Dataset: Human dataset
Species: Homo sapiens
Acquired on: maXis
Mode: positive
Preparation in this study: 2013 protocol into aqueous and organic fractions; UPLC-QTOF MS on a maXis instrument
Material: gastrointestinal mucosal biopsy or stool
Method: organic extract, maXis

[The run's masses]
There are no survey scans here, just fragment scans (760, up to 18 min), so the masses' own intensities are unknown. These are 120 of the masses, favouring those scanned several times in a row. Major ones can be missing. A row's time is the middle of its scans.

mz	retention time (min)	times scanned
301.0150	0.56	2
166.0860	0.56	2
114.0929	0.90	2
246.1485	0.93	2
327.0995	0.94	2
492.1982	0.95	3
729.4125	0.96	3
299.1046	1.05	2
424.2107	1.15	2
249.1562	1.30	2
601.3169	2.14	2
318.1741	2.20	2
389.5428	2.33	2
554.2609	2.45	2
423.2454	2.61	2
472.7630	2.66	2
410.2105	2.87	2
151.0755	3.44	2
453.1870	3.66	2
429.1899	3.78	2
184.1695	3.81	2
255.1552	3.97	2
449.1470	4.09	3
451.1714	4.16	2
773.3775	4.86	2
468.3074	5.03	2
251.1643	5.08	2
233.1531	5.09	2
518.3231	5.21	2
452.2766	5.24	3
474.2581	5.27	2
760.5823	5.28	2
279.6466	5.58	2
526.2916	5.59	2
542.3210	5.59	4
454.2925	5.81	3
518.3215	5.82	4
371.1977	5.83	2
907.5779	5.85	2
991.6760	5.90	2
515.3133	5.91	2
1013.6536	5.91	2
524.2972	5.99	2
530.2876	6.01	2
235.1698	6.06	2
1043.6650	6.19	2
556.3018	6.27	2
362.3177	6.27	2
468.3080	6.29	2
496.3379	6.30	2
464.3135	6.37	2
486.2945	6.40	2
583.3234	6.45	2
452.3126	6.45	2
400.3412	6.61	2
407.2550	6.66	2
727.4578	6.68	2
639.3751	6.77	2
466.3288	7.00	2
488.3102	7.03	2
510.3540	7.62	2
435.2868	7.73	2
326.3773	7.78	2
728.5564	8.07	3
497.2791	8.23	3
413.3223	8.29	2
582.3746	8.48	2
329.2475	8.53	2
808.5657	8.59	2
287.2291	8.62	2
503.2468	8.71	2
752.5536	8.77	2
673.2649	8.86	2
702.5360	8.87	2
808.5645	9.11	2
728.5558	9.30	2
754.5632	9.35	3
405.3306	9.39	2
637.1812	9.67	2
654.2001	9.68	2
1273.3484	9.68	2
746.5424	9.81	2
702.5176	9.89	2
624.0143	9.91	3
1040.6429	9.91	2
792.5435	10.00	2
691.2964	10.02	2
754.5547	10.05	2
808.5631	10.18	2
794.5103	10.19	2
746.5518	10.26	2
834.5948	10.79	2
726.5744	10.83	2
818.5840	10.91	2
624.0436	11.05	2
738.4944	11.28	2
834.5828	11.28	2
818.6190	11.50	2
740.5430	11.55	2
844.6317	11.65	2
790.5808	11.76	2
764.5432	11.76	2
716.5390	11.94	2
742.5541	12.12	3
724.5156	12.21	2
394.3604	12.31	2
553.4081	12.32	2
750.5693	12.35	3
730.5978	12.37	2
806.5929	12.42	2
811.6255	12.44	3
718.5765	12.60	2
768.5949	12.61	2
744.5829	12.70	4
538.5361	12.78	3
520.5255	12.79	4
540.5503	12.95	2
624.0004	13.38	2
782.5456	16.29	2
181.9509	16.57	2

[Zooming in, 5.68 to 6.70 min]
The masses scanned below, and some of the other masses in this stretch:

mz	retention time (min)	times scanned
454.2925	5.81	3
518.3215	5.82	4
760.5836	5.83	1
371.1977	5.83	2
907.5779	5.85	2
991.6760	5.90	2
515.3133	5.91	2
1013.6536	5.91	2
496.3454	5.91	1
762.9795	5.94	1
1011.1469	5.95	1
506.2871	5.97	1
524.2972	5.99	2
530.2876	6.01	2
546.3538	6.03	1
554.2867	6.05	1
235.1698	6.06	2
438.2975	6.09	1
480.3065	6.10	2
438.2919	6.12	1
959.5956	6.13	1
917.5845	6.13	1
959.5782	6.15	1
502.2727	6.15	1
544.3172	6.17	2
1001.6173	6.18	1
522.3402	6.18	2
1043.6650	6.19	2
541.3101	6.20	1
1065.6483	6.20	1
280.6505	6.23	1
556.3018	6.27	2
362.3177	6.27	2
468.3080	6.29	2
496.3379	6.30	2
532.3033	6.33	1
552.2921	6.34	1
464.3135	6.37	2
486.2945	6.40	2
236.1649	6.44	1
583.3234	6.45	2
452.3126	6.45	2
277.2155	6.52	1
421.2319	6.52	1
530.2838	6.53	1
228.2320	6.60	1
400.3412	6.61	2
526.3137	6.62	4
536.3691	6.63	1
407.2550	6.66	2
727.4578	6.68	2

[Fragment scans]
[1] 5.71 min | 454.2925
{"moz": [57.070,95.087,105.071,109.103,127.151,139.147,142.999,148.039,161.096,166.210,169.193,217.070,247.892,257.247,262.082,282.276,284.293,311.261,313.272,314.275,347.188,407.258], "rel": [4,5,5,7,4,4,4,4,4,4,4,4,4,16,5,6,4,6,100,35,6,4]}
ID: [M+H]+ of LPE 16:0, C21H44NO7P (rule-based lipid annotation).
Peak formulas, by exact mass:
  m/z 148.039 C8H6NO2+
  m/z 257.247 C16H33O2+ (loss of C5H12NO5P)
  m/z 284.293 C18H38NO+ (loss of C3H7O6P)
  m/z 313.272 C19H37O3+ (loss of C2H8NO4P)

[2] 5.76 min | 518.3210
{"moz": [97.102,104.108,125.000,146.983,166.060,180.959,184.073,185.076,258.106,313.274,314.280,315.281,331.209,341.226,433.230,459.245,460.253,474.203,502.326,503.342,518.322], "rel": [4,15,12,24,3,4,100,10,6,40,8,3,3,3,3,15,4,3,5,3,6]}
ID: The ion is C24H50NNaO7P+.
Peak formulas, by exact mass:
  m/z 313.274 C19H37O3+
  m/z 518.322 C24H50NNaO7P+ precursor

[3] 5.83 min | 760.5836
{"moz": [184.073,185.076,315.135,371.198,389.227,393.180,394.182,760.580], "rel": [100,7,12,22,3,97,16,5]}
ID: Fragments are those of a phosphatidylcholine. Mass fits PC 34:1, C42H82NO8P, as [M+H]+.
Peak formulas, by exact mass:
  m/z 184.073 C5H15NO4P+
  m/z 315.135 C15H24O5P+
  m/z 371.198 C19H32O5P+
  m/z 760.580 C42H83NO8P+ precursor

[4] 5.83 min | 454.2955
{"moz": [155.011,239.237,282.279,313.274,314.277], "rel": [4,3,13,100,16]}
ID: [M+H]+ of LPE 16:0, C21H44NO7P.
Peak formulas, by exact mass:
  m/z 282.279 C18H36NO+ (loss of C3H9O6P)
  m/z 313.274 C19H37O3+ (loss of C2H8NO4P)

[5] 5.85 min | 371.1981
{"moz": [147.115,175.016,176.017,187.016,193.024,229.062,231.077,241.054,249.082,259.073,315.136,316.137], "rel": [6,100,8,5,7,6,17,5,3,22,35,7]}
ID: Ion C19H32O5P+, likely [M+H]+ of C19H31O5P; structure open.
Peak formulas, by exact mass:
  m/z 175.016 C6H8O4P+ (loss of C13H24O)
  m/z 187.016 C7H8O4P+ (loss of C12H24O)
  m/z 229.062 C10H14O4P+ (loss of C9H18O)
  m/z 231.077 C10H16O4P+ (loss of C9H16O)
  m/z 259.073 C11H16O5P+ (loss of C8H16)
  m/z 315.136 C15H24O5P+ (loss of C4H8)
Chance of each structure for C19H31O5P [M+H]+:
  CC1(CO)COP(=O)(Oc2ccc(C(C)(C)C)cc2C(C)(C)C)OC1 (in silico), p=0.15
  none of these, p=0.85

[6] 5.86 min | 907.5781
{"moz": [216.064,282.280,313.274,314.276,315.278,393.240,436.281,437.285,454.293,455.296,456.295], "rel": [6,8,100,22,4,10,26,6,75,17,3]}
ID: Appears at about the same time as scan 1, and together they fit one molecule, C21H44NO7P, as [M+H]+ there and [2M+H]+ here. The ion is then C42H89N2O14P2+.
Peak formulas, by exact mass:
  m/z 216.064 C5H15NO6P+
  m/z 282.280 C18H36NO+
  m/z 313.274 C19H37O3+
  m/z 436.281 C21H43NO6P+

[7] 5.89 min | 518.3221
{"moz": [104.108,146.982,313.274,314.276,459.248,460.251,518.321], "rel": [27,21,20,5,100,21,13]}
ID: [M+Na]+ of LPC 16:0, C24H50NO7P.
Peak formulas, by exact mass:
  m/z 104.108 C5H14NO+
  m/z 146.982 C2H5NaO4P+
  m/z 313.274 C19H37O3+
  m/z 459.248 C21H41NaO7P+ (loss of C3H9N)
  m/z 518.321 C24H50NNaO7P+ precursor

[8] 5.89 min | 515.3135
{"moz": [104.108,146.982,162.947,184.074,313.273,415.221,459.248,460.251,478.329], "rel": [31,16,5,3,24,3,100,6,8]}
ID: Tentative composition C26H47N2O6S+. Another ion of the same compound would help confirm this.

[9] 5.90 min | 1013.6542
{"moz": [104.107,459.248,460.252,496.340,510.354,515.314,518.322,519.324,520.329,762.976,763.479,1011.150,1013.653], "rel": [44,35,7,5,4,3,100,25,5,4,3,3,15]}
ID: The ion is C48H100N2NaO14P2+. Class: Glycerophospholipids.
Peak formulas, by exact mass:
  m/z 104.107 C5H14NO+
  m/z 1013.653 C48H100N2NaO14P2+ precursor

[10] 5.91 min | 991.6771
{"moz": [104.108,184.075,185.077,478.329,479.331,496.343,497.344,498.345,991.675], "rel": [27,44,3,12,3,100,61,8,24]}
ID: The ion is C48H101N2O14P2+. Class: Glycerophospholipids.
Peak formulas, by exact mass:
  m/z 184.075 C12H10NO+
  m/z 496.343 C31H46NO4+
  m/z 991.675 C48H101N2O14P2+ precursor

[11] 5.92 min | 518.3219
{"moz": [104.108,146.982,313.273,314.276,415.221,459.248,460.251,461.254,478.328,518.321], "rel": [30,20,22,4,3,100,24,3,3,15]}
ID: [M+Na]+ of LPC 16:0, C24H50NO7P.
Peak formulas, by exact mass:
  m/z 146.982 C2H5NaO4P+
  m/z 313.273 C19H37O3+
  m/z 459.248 C21H41NaO7P+ (loss of C3H9N)
  m/z 518.321 C24H50NNaO7P+ precursor

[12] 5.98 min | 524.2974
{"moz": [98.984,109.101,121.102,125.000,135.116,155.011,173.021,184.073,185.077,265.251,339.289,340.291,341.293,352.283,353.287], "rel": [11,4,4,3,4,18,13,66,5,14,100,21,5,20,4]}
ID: Tentatively the lipid LPS 18:1 (C24H46NO9P, [M+H]+).
Peak formulas, by exact mass:
  m/z 98.984 H4O4P+
  m/z 155.011 C3H8O5P+
  m/z 173.021 C3H10O6P+
  m/z 184.073 C5H15NO4P+
  m/z 339.289 C21H39O3+ (loss of C3H8NO6P)

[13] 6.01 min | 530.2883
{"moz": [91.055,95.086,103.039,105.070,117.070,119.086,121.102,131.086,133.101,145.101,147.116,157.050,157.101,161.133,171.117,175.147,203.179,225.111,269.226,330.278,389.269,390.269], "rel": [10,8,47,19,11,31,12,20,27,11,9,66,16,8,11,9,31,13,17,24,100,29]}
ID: Ion C26H45NO8P+, likely [M+H]+ of C26H44NO8P; structure open. Class: Glycerophospholipids.
Peak formulas, by exact mass:
  m/z 91.055 C7H7+
  m/z 95.086 C7H11+
  m/z 103.039 C4H7O3+
  m/z 105.070 C8H9+
  m/z 117.070 C9H9+
  m/z 119.086 C9H11+
  m/z 121.102 C9H13+
  m/z 131.086 C10H11+
  m/z 133.101 C10H13+
  m/z 145.101 C11H13+
  m/z 147.116 C11H15+
  m/z 157.050 C7H9O4+
  m/z 157.101 C12H13+
  m/z 161.133 C12H17+
  m/z 171.117 C13H15+
  m/z 175.147 C13H19+
  m/z 203.179 C15H23+
  m/z 225.111 C12H17O4+
  m/z 269.226 C20H29+
  m/z 330.278 C22H36NO+
  m/z 389.269 C24H37O4+ (loss of C2H8NO4P)
Chance of each structure for C26H44NO8P [M+H]+:
  CCCCCC=CCC=CCC=CCC=CCCCC(=O)OCC(COP(=O)(O)OCCN)OC=O (in silico), p=0.07
  CCCCCC=CCC=CCC=CCC=CCCCC(=O)OC(COC=O)COP(=O)(O)OCCN (in silico), p=0.06
  none of these, p=0.87

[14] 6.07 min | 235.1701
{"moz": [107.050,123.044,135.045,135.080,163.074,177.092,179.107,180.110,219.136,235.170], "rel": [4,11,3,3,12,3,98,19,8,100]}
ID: [M+H]+ of C15H22O2, probably 3,5-Ditert-butyl-4-hydroxybenzaldehyde, CC(C)(C)c1cc(C=O)cc(C(C)(C)C)c1O.
Peak formulas, by exact mass:
  m/z 123.044 C7H7O2+ (loss of C8H16)
  m/z 179.107 C11H15O2+ (piece *c1cc(C=O)cc(C(C)(C)C)c1O)
  m/z 235.170 C15H23O2+ precursor
Chance of each structure for C15H22O2 [M+H]+:
  3,5-Ditert-butyl-4-hydroxybenzaldehyde, CC(C)(C)c1cc(C=O)cc(C(C)(C)C)c1O, p=0.89
  3,5-Di-tert-butylsalicylaldehyde, CC(C)(C)c1cc(C=O)c(O)c(C(C)(C)C)c1, p=0.05
  none of these, p=0.06

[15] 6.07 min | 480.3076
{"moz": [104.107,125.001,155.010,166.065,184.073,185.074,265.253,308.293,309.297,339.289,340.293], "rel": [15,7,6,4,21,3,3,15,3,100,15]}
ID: The ion is C23H47NO7P+. Class: Glycerophospholipids.
Peak formulas, by exact mass:
  m/z 104.107 C5H14NO+
  m/z 125.001 C2H6O4P+
  m/z 155.010 C3H8O5P+
  m/z 184.073 C5H15NO4P+
  m/z 308.293 C20H38NO+ (loss of C3H9O6P)
  m/z 339.289 C21H39O3+ (loss of C2H8NO4P)

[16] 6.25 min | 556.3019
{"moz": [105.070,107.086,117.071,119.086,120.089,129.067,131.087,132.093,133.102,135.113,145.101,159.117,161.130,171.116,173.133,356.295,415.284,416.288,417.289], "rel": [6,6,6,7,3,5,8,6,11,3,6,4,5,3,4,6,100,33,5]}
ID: The ion is C28H47NO8P+. Class: Glycerophospholipids.
Peak formulas, by exact mass:
  m/z 105.070 C8H9+
  m/z 107.086 C8H11+
  m/z 117.071 C9H9+
  m/z 119.086 C9H11+
  m/z 145.101 C11H13+
  m/z 356.295 C24H38NO+
  m/z 415.284 C26H39O4+ (loss of C2H8NO4P)

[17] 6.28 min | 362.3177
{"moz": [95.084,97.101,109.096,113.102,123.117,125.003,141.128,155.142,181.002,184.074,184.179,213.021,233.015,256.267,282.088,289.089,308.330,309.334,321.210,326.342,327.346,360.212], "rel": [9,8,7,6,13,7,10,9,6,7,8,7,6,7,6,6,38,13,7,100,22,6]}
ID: Tentative composition C21H45ClNO+.
Peak formulas, by exact mass:
  m/z 97.101 C7H13+
  m/z 123.117 C9H15+
  m/z 155.142 C10H19O+
  m/z 308.330 C21H42N+
  m/z 326.342 C21H44NO+ (loss of HCl)
Chance of each structure for C21H44ClNO [M+H]+:
  6-chloro-4-(diethylamino)heptadecan-2-ol, CCCCCCCCCCCC(Cl)CC(CC(C)O)N(CC)CC, p=0.04
  18-(chloroamino)-4,6,9-trimethyloctadecan-1-ol, CC(CCCCCCCCCNCl)CCC(C)CC(C)CCCO, p=0.04
  6-chloro-4-(dimethylamino)nonadecan-2-ol, CCCCCCCCCCCCCC(Cl)CC(CC(C)O)N(C)C, p=0.04
  6-chloro-4-(dipropylamino)pentadecan-2-ol, CCCCCCCCCC(Cl)CC(CC(C)O)N(CCC)CCC, p=0.03
  none of these, p=0.85

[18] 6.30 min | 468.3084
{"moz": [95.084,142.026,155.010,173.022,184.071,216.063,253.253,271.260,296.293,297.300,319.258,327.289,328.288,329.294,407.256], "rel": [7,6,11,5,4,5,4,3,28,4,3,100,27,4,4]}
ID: lysophosphatidylethanolamine; LPE 17:0; C22H46NO7P; [M+H]+. The spectrum gives chain length, not branching or attachment site.
Peak formulas, by exact mass:
  m/z 142.026 C2H9NO4P+
  m/z 155.010 C3H8O5P+
  m/z 216.063 C5H15NO6P+
  m/z 253.253 C17H33O+
  m/z 327.289 C20H39O3+ (loss of C2H8NO4P)

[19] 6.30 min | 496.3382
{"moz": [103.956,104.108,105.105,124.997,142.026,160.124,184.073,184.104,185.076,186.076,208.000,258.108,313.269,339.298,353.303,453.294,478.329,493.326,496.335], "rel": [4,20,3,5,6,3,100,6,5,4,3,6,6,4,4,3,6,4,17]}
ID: Fragments are those of a lysophosphatidylcholine. Mass fits LPC 16:0, C24H50NO7P, as [M+H]+. The spectrum gives chain length, not branching or attachment site.
Peak formulas, by exact mass:
  m/z 104.108 C5H14NO+
  m/z 142.026 C2H9NO4P+
  m/z 184.073 C5H15NO4P+
  m/z 478.329 C24H49NO6P+ (loss of H2O)
  m/z 496.335 C24H51NO7P+ precursor

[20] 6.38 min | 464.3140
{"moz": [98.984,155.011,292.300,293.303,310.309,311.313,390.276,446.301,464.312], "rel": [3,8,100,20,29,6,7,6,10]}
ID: [M+H]+ of LPE O-18:2, C23H46NO6P; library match, given at the level the spectrum supports. (ether lysophosphatidylethanolamine).
Peak formulas, by exact mass:
  m/z 155.011 C3H8O5P+
  m/z 292.300 C20H38N+ (loss of C3H9O6P)
  m/z 310.309 C20H40NO+ (loss of C3H7O5P)
  m/z 390.276 C20H41NO4P+ (loss of C3H6O2)
  m/z 446.301 C23H45NO5P+ (loss of H2O)
  m/z 464.312 C23H47NO6P+ precursor

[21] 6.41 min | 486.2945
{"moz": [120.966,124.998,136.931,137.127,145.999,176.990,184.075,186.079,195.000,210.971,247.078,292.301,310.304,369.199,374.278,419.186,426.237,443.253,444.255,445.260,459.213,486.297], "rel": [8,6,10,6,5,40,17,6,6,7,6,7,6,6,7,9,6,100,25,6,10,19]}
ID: Appears at about the same time as scan 20, and together they fit one molecule, C23H46NO6P, as [M+H]+ there and [M+Na]+ here. The ion is then C23H46NNaO6P+.
Peak formulas, by exact mass:
  m/z 184.075 C12H10NO+
  m/z 292.301 C20H38N+ (loss of C3H8NaO6P)
  m/z 374.278 C18H42NNaO3P+ (loss of C5H4O3)
  m/z 426.237 C20H38NNaO5P+ (loss of C3H8O)
  m/z 443.253 C21H41NaO6P+ (loss of C2H5N)
  m/z 486.297 C23H46NNaO6P+ precursor

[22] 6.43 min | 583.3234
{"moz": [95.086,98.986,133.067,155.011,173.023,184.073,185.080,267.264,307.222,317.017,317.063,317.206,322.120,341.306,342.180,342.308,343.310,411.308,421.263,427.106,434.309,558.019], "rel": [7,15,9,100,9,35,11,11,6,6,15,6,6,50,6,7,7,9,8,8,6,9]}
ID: Low-mass fragments fit 95.086 C7H11+.

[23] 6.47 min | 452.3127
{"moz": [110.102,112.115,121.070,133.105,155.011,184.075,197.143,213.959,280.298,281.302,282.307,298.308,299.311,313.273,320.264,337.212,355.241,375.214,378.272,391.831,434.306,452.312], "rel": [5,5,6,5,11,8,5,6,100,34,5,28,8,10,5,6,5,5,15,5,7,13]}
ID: Tentative composition C22H47NO6P+.

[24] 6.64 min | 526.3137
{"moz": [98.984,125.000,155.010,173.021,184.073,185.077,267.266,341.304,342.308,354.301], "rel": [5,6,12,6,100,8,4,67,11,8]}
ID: [M+H]+ of LPS 18:0, C24H48NO9P.
Peak formulas, by exact mass:
  m/z 98.984 H4O4P+
  m/z 125.000 C2H6O4P+
  m/z 155.010 C3H8O5P+
  m/z 173.021 C3H10O6P+
  m/z 184.073 C5H15NO4P+
  m/z 341.304 C21H41O3+ (loss of C3H8NO6P)
  m/z 354.301 C21H40NO3+ (loss of C3H9O6P)

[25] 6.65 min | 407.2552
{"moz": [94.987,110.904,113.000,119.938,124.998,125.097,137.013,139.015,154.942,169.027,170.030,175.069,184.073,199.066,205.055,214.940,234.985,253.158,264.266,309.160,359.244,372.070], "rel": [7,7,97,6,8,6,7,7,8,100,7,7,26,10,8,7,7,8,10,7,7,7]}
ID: Ion C20H40O6P+, likely [M+H]+ of C20H39O6P; structure open. This scan alone may not settle the call.
Peak formulas, by exact mass:
  m/z 113.000 CH6O4P+
  m/z 125.097 C8H13O+
  m/z 139.015 C3H8O4P+
  m/z 169.027 C4H10O5P+
  m/z 309.160 C17H26O3P+
Chance of each structure:
  CCCCCCCCCCCCCCCC(=O)OCC1COP(=O)(OC)O1 as [M+H]+ (in silico), p=0.11
  CCCCCCCCCCCCCCCC(=O)OCC(O)COP(=O)(O)OC as [M+H-H2O]+, p=0.06
  none of these, p=0.83

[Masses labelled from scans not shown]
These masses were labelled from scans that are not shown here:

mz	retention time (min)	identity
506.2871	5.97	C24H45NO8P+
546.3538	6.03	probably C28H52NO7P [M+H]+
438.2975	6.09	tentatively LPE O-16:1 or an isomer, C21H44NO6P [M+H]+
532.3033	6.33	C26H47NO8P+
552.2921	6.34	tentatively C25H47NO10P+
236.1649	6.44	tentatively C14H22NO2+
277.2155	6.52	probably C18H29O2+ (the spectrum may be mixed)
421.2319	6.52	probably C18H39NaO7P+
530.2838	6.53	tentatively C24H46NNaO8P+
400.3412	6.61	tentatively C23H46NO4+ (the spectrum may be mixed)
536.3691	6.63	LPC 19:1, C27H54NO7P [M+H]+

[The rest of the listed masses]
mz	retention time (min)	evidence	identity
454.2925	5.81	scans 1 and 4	LPE 16:0, C21H44NO7P [M+H]+
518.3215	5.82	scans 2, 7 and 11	LPC 16:0, C24H50NO7P [M+Na]+
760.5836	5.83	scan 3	PC 34:1, C42H82NO8P [M+H]+
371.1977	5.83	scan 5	probably C19H31O5P [M+H]+
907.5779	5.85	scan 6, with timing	probably [2M+H]+ of the molecule that gives 454.2925 (LPE 16:0)
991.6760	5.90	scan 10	C48H101N2O14P2+
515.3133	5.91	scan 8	tentatively C26H47N2O6S+
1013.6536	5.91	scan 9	C48H100N2NaO14P2+
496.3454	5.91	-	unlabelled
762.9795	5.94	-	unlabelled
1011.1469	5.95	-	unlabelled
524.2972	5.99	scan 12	tentatively LPS 18:1, C24H46NO9P [M+H]+
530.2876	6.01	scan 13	probably C26H44NO8P [M+H]+
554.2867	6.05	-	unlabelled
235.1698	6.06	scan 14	likely 3,5-Ditert-butyl-4-hydroxybenzaldehyde, C15H22O2 [M+H]+, usually a lab contaminant
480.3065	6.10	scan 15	C23H47NO7P+
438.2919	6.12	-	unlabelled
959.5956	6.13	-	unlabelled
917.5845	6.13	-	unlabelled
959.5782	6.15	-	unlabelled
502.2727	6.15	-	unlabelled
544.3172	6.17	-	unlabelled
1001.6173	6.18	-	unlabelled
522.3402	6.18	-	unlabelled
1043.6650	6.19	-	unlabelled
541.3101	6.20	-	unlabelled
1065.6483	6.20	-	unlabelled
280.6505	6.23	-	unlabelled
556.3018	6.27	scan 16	C28H47NO8P+
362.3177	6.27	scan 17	tentatively C21H45ClNO+
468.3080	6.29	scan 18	LPE 17:0, C22H46NO7P [M+H]+
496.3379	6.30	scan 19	LPC 16:0, C24H50NO7P [M+H]+
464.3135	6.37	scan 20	putatively LPE O-18:2, C23H46NO6P [M+H]+
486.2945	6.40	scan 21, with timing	probably [M+Na]+ of the molecule that gives 464.3135 (putatively LPE O-18:2)
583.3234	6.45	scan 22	unlabelled
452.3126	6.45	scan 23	tentatively C22H47NO6P+
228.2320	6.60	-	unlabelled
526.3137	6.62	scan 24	LPS 18:0, C24H48NO9P [M+H]+
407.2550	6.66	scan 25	probably C20H39O6P [M+H]+
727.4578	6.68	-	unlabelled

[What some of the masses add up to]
- At 5.81 min, 2 masses probably come from one molecule, LPE 16:0 (C21H44NO7P): 454.2925 [M+H]+ and 907.5779 [2M+H]+.
- At 6.37 min, 2 masses probably come from one molecule, putatively LPE O-18:2 (C23H46NO6P): 464.3135 [M+H]+ and 486.2945 [M+Na]+.